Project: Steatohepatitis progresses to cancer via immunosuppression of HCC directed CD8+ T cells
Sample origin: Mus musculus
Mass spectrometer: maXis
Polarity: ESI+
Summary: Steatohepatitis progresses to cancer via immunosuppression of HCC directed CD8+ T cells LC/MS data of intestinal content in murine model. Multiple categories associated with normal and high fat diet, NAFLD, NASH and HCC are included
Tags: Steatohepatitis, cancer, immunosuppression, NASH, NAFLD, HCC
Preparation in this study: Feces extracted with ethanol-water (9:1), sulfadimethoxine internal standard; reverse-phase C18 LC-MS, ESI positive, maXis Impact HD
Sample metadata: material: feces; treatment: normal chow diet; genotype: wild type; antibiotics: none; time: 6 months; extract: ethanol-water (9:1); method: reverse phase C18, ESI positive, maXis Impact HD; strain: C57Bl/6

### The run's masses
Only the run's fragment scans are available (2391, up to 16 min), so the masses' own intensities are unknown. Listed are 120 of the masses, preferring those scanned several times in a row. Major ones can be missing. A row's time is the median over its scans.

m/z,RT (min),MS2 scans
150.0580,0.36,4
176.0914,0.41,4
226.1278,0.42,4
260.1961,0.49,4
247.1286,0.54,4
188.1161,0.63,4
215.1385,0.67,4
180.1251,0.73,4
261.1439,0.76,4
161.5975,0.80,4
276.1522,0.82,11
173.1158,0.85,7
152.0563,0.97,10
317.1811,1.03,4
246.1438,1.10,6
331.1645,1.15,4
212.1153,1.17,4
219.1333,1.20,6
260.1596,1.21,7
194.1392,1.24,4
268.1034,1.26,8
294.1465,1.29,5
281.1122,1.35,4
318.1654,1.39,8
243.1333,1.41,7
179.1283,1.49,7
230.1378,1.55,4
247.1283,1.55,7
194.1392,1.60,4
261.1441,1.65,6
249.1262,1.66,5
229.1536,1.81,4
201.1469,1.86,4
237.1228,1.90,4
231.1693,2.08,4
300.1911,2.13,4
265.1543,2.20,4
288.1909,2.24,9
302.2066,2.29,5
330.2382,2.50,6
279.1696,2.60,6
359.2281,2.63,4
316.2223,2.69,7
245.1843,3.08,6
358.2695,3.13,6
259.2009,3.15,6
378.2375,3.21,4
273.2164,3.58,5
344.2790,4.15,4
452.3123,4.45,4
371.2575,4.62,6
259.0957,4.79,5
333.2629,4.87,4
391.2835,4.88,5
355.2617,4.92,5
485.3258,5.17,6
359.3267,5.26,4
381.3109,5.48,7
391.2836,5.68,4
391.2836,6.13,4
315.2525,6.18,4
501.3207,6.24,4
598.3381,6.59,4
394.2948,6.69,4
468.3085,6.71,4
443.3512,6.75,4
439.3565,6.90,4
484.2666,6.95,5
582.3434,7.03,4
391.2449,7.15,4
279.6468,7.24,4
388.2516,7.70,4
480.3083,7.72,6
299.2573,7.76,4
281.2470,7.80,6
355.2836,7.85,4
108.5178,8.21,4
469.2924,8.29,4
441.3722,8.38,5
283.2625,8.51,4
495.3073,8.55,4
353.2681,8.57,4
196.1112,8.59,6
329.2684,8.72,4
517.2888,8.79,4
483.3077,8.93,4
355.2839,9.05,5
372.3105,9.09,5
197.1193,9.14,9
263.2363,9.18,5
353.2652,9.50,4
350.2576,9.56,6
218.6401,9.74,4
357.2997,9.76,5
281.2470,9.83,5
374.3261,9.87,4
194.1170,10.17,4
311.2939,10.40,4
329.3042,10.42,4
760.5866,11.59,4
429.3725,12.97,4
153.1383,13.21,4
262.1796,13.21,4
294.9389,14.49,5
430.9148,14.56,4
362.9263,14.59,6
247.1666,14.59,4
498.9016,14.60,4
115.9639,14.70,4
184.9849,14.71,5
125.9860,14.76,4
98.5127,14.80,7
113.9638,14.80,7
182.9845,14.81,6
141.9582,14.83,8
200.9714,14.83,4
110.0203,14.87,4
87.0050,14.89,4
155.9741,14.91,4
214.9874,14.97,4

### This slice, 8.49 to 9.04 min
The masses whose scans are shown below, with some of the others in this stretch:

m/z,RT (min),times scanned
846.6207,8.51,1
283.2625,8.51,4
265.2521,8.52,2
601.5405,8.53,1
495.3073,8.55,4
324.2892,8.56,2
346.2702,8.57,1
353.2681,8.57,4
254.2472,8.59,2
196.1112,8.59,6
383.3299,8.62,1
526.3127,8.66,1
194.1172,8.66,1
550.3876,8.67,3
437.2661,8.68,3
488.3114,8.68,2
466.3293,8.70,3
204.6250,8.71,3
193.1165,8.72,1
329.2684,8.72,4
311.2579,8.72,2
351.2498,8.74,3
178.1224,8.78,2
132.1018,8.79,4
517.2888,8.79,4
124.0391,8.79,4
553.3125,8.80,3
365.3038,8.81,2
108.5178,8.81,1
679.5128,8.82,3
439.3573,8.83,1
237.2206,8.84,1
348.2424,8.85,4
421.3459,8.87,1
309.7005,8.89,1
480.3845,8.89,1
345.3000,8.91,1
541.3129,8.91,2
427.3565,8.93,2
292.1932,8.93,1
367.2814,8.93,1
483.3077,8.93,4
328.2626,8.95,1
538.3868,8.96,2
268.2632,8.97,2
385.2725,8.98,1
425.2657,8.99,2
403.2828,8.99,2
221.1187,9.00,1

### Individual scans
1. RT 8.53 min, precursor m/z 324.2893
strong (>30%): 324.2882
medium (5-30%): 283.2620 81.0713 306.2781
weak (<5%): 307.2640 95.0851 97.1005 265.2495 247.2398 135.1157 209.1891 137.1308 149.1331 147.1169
Composition C20H38NO2+; not identified further.
Fragment ions:
  m/z 95.0851 C7H11+
  m/z 97.1005 C7H13+
  m/z 135.1157 C10H15+ (loss of C10H23NO2)
  m/z 147.1169 C11H15+
  m/z 149.1331 C11H17+ (loss of C9H21NO2)
  m/z 209.1891 C14H25O+ (loss of C6H13NO)
  m/z 283.2620 C18H35O2+ (loss of C2H3N)
  m/z 306.2781 C20H36NO+ (loss of H2O)
  m/z 307.2640 C20H35O2+ (loss of NH3)
  m/z 324.2882 C20H38NO2+ precursor

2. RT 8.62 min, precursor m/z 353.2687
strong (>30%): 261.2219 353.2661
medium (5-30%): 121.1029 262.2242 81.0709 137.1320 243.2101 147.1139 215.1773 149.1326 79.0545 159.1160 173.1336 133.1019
Tentatively the lipid MG 18:3 (C21H36O4, [M+H]+).
Fragment ions:
  m/z 79.0545 C6H7+
  m/z 133.1019 C10H13+
  m/z 137.1320 C10H17+
  m/z 149.1326 C11H17+
  m/z 159.1160 C12H15+
  m/z 243.2101 C18H27+
  m/z 261.2219 C18H29O+ (loss of C3H8O3)
  m/z 353.2661 C21H37O4+ precursor

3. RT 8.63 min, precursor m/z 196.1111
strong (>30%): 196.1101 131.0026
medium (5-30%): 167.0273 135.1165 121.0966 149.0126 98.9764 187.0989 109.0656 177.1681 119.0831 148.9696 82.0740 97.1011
By mass alone: 121.0966 C4H13N2O2+.

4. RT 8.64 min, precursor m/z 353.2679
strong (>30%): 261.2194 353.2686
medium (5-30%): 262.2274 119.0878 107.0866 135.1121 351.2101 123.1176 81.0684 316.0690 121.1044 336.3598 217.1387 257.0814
Composition C21H37O4+; not identified further.
Fragment ions:
  m/z 123.1176 C9H15+
  m/z 261.2194 C18H29O+ (loss of C3H8O3)
  m/z 262.2274 C18H30O+•
  m/z 353.2686 C21H37O4+ precursor

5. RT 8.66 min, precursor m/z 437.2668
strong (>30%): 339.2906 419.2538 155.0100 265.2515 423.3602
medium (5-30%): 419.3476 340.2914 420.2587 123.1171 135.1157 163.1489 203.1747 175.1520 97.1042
Likely formula C21H41O7P ([M+H]+, ion C21H42O7P+). Class: Glycerophospholipids.
Fragment ions:
  m/z 123.1171 C9H15+
  m/z 135.1157 C10H15+
  m/z 155.0100 C3H8O5P+
  m/z 163.1489 C12H19+
  m/z 265.2515 C18H33O+ (loss of C3H9O6P)
  m/z 339.2906 C21H39O3+ (loss of H3PO4)
  m/z 419.2538 C21H40O6P+ (loss of H2O)

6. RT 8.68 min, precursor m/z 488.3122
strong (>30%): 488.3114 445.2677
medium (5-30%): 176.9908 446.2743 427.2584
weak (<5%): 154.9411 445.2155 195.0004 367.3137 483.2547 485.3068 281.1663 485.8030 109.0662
Tentatively the lipid LPE O-18:1 (C23H48NO6P, [M+Na]+).
Fragment ions:
  m/z 427.2584 C21H41NaO5P+ (loss of C2H7NO)
  m/z 445.2677 C21H43NaO6P+ (loss of C2H5N)
  m/z 488.3114 C23H48NNaO6P+ precursor

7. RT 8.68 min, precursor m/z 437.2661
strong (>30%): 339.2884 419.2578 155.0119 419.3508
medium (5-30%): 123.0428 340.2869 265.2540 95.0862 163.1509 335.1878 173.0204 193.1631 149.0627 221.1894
Neutral losses: H2O to 419.2578, H3PO4 to 339.2884. By mass alone: 95.0862 C7H11+.

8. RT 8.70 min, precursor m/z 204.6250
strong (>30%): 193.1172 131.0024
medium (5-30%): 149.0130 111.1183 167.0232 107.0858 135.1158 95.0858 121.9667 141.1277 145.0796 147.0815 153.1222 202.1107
No confident match or formula.

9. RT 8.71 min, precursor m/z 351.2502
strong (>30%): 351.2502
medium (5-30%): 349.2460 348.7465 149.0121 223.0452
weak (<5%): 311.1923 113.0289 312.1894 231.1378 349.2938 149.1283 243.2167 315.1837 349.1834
Ion formula probably C21H35O4+. A better scan would help confirm this.

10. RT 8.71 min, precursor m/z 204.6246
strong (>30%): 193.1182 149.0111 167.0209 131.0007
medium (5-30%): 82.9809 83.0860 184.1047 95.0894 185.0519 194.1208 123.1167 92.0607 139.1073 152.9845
Unassigned.

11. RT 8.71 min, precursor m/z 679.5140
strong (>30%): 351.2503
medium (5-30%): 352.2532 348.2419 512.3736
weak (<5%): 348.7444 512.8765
Tentatively the lipid MG 16:1 (C19H36O4, [2M+Na]+). Another ion of the same compound would help confirm this.

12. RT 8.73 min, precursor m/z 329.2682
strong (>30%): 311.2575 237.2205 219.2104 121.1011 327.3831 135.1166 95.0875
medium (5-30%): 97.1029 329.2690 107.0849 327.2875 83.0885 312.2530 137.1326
Probably MG 16:1, C19H36O4, as [M+H]+.
Fragment ions:
  m/z 107.0849 C8H11+
  m/z 121.1011 C9H13+
  m/z 135.1166 C10H15+
  m/z 137.1326 C10H17+ (loss of C9H20O4)
  m/z 219.2104 C16H27+
  m/z 237.2205 C16H29O+ (loss of C3H8O3)
  m/z 311.2575 C19H35O3+ (loss of H2O)
  m/z 329.2690 C19H37O4+ precursor

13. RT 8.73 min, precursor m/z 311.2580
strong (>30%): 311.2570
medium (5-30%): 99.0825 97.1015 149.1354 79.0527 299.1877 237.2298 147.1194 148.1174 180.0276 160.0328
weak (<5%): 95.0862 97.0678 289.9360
Ion formula probably C19H35O3+.

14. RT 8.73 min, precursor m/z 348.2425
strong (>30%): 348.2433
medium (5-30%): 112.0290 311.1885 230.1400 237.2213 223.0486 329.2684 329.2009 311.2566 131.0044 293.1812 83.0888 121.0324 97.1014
By mass alone: 97.1014 C7H13+.

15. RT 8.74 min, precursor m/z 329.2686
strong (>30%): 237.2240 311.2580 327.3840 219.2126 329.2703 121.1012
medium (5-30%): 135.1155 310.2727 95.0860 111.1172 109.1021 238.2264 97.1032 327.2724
Likely formula C19H36O4 ([M+H]+, ion C19H37O4+).

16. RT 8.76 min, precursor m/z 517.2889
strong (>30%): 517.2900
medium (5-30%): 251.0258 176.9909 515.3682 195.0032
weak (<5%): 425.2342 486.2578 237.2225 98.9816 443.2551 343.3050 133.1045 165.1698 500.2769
Ion formula probably C24H47NaO8P+.

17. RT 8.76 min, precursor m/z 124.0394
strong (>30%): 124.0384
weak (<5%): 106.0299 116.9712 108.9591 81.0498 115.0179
Ion formula probably C6H6NO2+.

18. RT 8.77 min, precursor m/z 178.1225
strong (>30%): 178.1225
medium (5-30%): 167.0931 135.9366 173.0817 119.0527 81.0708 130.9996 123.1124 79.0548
Ion formula probably C11H16NO+.

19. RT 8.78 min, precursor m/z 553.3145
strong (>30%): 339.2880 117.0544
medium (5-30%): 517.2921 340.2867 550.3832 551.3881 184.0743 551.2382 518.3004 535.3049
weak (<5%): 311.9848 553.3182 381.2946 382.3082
Ion formula probably C26H50O10P+.
Fragment ions:
  m/z 117.0544 C5H9O3+
  m/z 339.2880 C21H39O3+
  m/z 517.2921 C26H46O8P+ (loss of 2 H2O)
  m/z 535.3049 C26H48O9P+ (loss of H2O)
  m/z 553.3182 C26H50O10P+ precursor

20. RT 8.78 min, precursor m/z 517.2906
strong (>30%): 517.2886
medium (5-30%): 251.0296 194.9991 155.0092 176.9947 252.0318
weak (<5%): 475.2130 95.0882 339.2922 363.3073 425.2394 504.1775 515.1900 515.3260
Ion formula probably C24H47NaO8P+. A better scan would help confirm this.

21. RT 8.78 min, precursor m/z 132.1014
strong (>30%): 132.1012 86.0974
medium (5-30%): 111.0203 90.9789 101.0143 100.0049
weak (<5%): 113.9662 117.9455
Composition C6H14NO2+; not identified further. A better scan would help confirm this.

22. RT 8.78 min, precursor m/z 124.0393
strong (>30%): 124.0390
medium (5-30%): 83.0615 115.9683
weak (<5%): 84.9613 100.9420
Ion formula probably C6H6NO2+.

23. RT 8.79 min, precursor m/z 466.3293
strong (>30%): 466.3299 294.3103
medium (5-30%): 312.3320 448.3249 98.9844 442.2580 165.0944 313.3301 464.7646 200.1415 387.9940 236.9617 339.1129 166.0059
Elutes with scan 6, and together they fit one molecule, C23H48NO6P, as [M+Na]+ there and [M+H]+ here. So this ion is probably C23H49NO6P+.

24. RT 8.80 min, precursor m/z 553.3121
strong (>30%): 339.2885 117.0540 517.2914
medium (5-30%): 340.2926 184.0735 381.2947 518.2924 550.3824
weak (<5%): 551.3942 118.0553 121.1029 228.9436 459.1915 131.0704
Ion formula probably C26H50O10P+.
Fragment ions:
  m/z 117.0540 C5H9O3+
  m/z 339.2885 C21H39O3+
  m/z 517.2914 C26H46O8P+ (loss of 2 H2O)

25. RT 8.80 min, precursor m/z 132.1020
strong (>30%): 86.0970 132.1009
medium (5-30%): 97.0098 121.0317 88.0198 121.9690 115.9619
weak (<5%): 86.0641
Likely formula C6H13NO2 ([M+H]+, ion C6H14NO2+). A better scan would help confirm this.
Fragment ions:
  m/z 86.0970 C5H12N+ (loss of CH2O2)
  m/z 132.1009 C6H14NO2+ precursor
Chance of each structure for C6H13NO2 [M+H]+:
  Leucine, CC(C)CC(N)C(=O)O: 31%
  Isoleucine, CCC(C)C(N)C(=O)O: 3%
  not listed: 66%

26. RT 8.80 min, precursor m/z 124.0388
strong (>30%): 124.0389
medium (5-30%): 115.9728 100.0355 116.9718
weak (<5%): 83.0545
Ion formula probably C6H6NO2+.

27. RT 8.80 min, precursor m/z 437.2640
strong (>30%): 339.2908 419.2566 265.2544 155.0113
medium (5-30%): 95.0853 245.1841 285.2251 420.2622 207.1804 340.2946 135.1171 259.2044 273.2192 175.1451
Tentatively the lipid LPA 18:1 (C21H41O7P, [M+H]+).
Fragment ions:
  m/z 95.0853 C7H11+
  m/z 135.1171 C10H15+
  m/z 259.2044 C18H27O+
  m/z 273.2192 C19H29O+
  m/z 339.2908 C21H39O3+ (loss of H3PO4)
  m/z 419.2566 C21H40O6P+ (loss of H2O)

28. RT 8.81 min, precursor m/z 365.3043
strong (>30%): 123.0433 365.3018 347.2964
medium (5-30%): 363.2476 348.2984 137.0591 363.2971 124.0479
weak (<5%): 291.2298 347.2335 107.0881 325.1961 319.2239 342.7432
Ion formula probably C23H41O3+. A better scan would help confirm this.
Fragment ions:
  m/z 123.0433 C7H7O2+
  m/z 137.0591 C8H9O2+
  m/z 365.3018 C23H41O3+ precursor

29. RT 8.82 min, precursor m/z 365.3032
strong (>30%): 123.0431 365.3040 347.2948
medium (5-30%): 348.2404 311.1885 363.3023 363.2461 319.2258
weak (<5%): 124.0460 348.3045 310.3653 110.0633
Ion formula probably C23H41O3+. A better scan would help confirm this.
Fragment ions:
  m/z 123.0431 C7H7O2+
  m/z 347.2948 C23H39O2+ (loss of H2O)
  m/z 365.3040 C23H41O3+ precursor

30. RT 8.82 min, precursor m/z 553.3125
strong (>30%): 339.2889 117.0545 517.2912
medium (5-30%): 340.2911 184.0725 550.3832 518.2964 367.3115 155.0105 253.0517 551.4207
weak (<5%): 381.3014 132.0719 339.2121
Ion formula probably C26H50O10P+.
Fragment ions:
  m/z 117.0545 C5H9O3+
  m/z 155.0105 C3H8O5P+
  m/z 339.2889 C21H39O3+
  m/z 381.3014 C23H41O4+ (loss of C3H9O6P)
  m/z 517.2912 C26H46O8P+ (loss of 2 H2O)

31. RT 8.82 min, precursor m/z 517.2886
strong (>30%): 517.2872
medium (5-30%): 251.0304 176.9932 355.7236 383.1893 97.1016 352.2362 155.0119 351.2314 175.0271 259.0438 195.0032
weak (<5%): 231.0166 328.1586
By mass alone: 97.1016 C7H13+.

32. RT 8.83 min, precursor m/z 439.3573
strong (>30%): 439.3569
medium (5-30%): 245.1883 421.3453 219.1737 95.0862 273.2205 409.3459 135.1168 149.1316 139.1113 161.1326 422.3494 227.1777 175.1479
Composition C30H47O2+; not identified further.
Fragment ions:
  m/z 95.0862 C7H11+
  m/z 135.1168 C10H15+
  m/z 139.1113 C9H15O+
  m/z 149.1316 C11H17+
  m/z 161.1326 C12H17+
  m/z 175.1479 C13H19+
  m/z 219.1737 C15H23O+
  m/z 227.1777 C17H23+
  m/z 245.1883 C17H25O+ (loss of C13H22O)
  m/z 273.2205 C19H29O+ (loss of C11H18O)
  m/z 409.3459 C29H45O+ (loss of CH2O)
  m/z 421.3453 C30H45O+ (loss of H2O)
  m/z 439.3569 C30H47O2+ precursor

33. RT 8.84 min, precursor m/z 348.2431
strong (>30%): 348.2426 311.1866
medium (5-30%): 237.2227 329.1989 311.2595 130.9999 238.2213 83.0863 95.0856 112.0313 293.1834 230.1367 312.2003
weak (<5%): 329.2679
By mass alone: 95.0856 C7H11+, 83.0863 C6H11+.

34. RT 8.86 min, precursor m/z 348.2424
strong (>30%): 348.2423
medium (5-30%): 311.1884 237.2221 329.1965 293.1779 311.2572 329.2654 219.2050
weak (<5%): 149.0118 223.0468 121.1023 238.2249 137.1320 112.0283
By mass alone: 137.1320 C10H17+.

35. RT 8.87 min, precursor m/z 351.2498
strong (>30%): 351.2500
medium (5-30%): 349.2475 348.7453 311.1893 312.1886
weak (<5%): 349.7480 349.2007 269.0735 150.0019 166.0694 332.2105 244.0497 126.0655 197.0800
Appears at about the same time as scan 12, and the two masses fit one molecule, C19H36O4, as [M+H]+ there and [M+Na]+ here. So this ion is probably C19H36NaO4+.

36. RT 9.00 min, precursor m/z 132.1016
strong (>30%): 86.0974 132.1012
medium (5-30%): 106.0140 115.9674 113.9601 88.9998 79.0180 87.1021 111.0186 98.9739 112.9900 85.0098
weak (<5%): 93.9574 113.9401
Composition C6H14NO2+; not identified further. A better scan would help confirm this.

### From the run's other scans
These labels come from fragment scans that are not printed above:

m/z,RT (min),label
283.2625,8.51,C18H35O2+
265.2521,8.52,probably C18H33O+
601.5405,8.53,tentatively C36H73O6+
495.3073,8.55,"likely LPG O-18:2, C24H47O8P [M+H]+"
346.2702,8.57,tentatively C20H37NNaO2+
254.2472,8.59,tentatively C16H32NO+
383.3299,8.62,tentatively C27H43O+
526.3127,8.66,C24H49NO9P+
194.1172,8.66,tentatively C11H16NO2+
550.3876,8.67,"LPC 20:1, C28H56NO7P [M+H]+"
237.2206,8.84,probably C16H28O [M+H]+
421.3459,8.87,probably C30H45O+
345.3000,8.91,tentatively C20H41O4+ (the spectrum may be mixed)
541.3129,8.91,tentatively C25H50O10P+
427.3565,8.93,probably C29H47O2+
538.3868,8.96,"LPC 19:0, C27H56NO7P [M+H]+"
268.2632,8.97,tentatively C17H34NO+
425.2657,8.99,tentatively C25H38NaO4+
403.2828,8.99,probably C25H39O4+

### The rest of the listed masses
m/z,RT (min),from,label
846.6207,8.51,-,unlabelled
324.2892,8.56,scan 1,C20H38NO2+
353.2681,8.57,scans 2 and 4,"tentatively MG 18:3, C21H36O4 [M+H]+"
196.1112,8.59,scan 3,unlabelled
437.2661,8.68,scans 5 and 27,"tentatively LPA 18:1, C21H41O7P [M+H]+"
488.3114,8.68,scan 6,"tentatively LPE O-18:1, C23H48NO6P [M+Na]+"
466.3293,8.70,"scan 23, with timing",probably [M+H]+ of the molecule that gives 488.3114 (tentatively LPE O-18:1)
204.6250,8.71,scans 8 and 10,unlabelled
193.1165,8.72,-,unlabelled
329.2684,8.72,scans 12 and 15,"likely MG 16:1, C19H36O4 [M+H]+"
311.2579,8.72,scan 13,tentatively C19H35O3+
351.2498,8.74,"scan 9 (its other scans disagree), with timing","tentatively C21H35O4+, though it may just be [M+Na]+ of the molecule that gives 329.2684 (likely MG 16:1)"
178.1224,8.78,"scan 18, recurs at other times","tentatively C11H16NO+ (perhaps background, or a peak's tail)"
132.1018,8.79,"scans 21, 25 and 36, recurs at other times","probably C6H13NO2 [M+H]+ (perhaps background, or a peak's tail)"
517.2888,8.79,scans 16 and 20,tentatively C24H47NaO8P+
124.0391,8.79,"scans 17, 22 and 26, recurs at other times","tentatively C6H6NO2+ (perhaps background, or a peak's tail)"
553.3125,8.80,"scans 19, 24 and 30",tentatively C26H50O10P+
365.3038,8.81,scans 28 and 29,tentatively C23H41O3+
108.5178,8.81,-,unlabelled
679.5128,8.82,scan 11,"tentatively MG 16:1, C19H36O4 [2M+Na]+"
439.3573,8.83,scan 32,C30H47O2+
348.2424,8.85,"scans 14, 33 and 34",unlabelled
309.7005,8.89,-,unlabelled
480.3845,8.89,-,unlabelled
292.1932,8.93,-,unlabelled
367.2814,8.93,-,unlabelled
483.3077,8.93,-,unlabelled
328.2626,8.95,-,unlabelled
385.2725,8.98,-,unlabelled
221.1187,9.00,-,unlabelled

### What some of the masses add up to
- At 8.68 min, 2 masses probably come from one molecule, tentatively LPE O-18:1 (C23H48NO6P): 488.3114 [M+Na]+ and 466.3293 [M+H]+.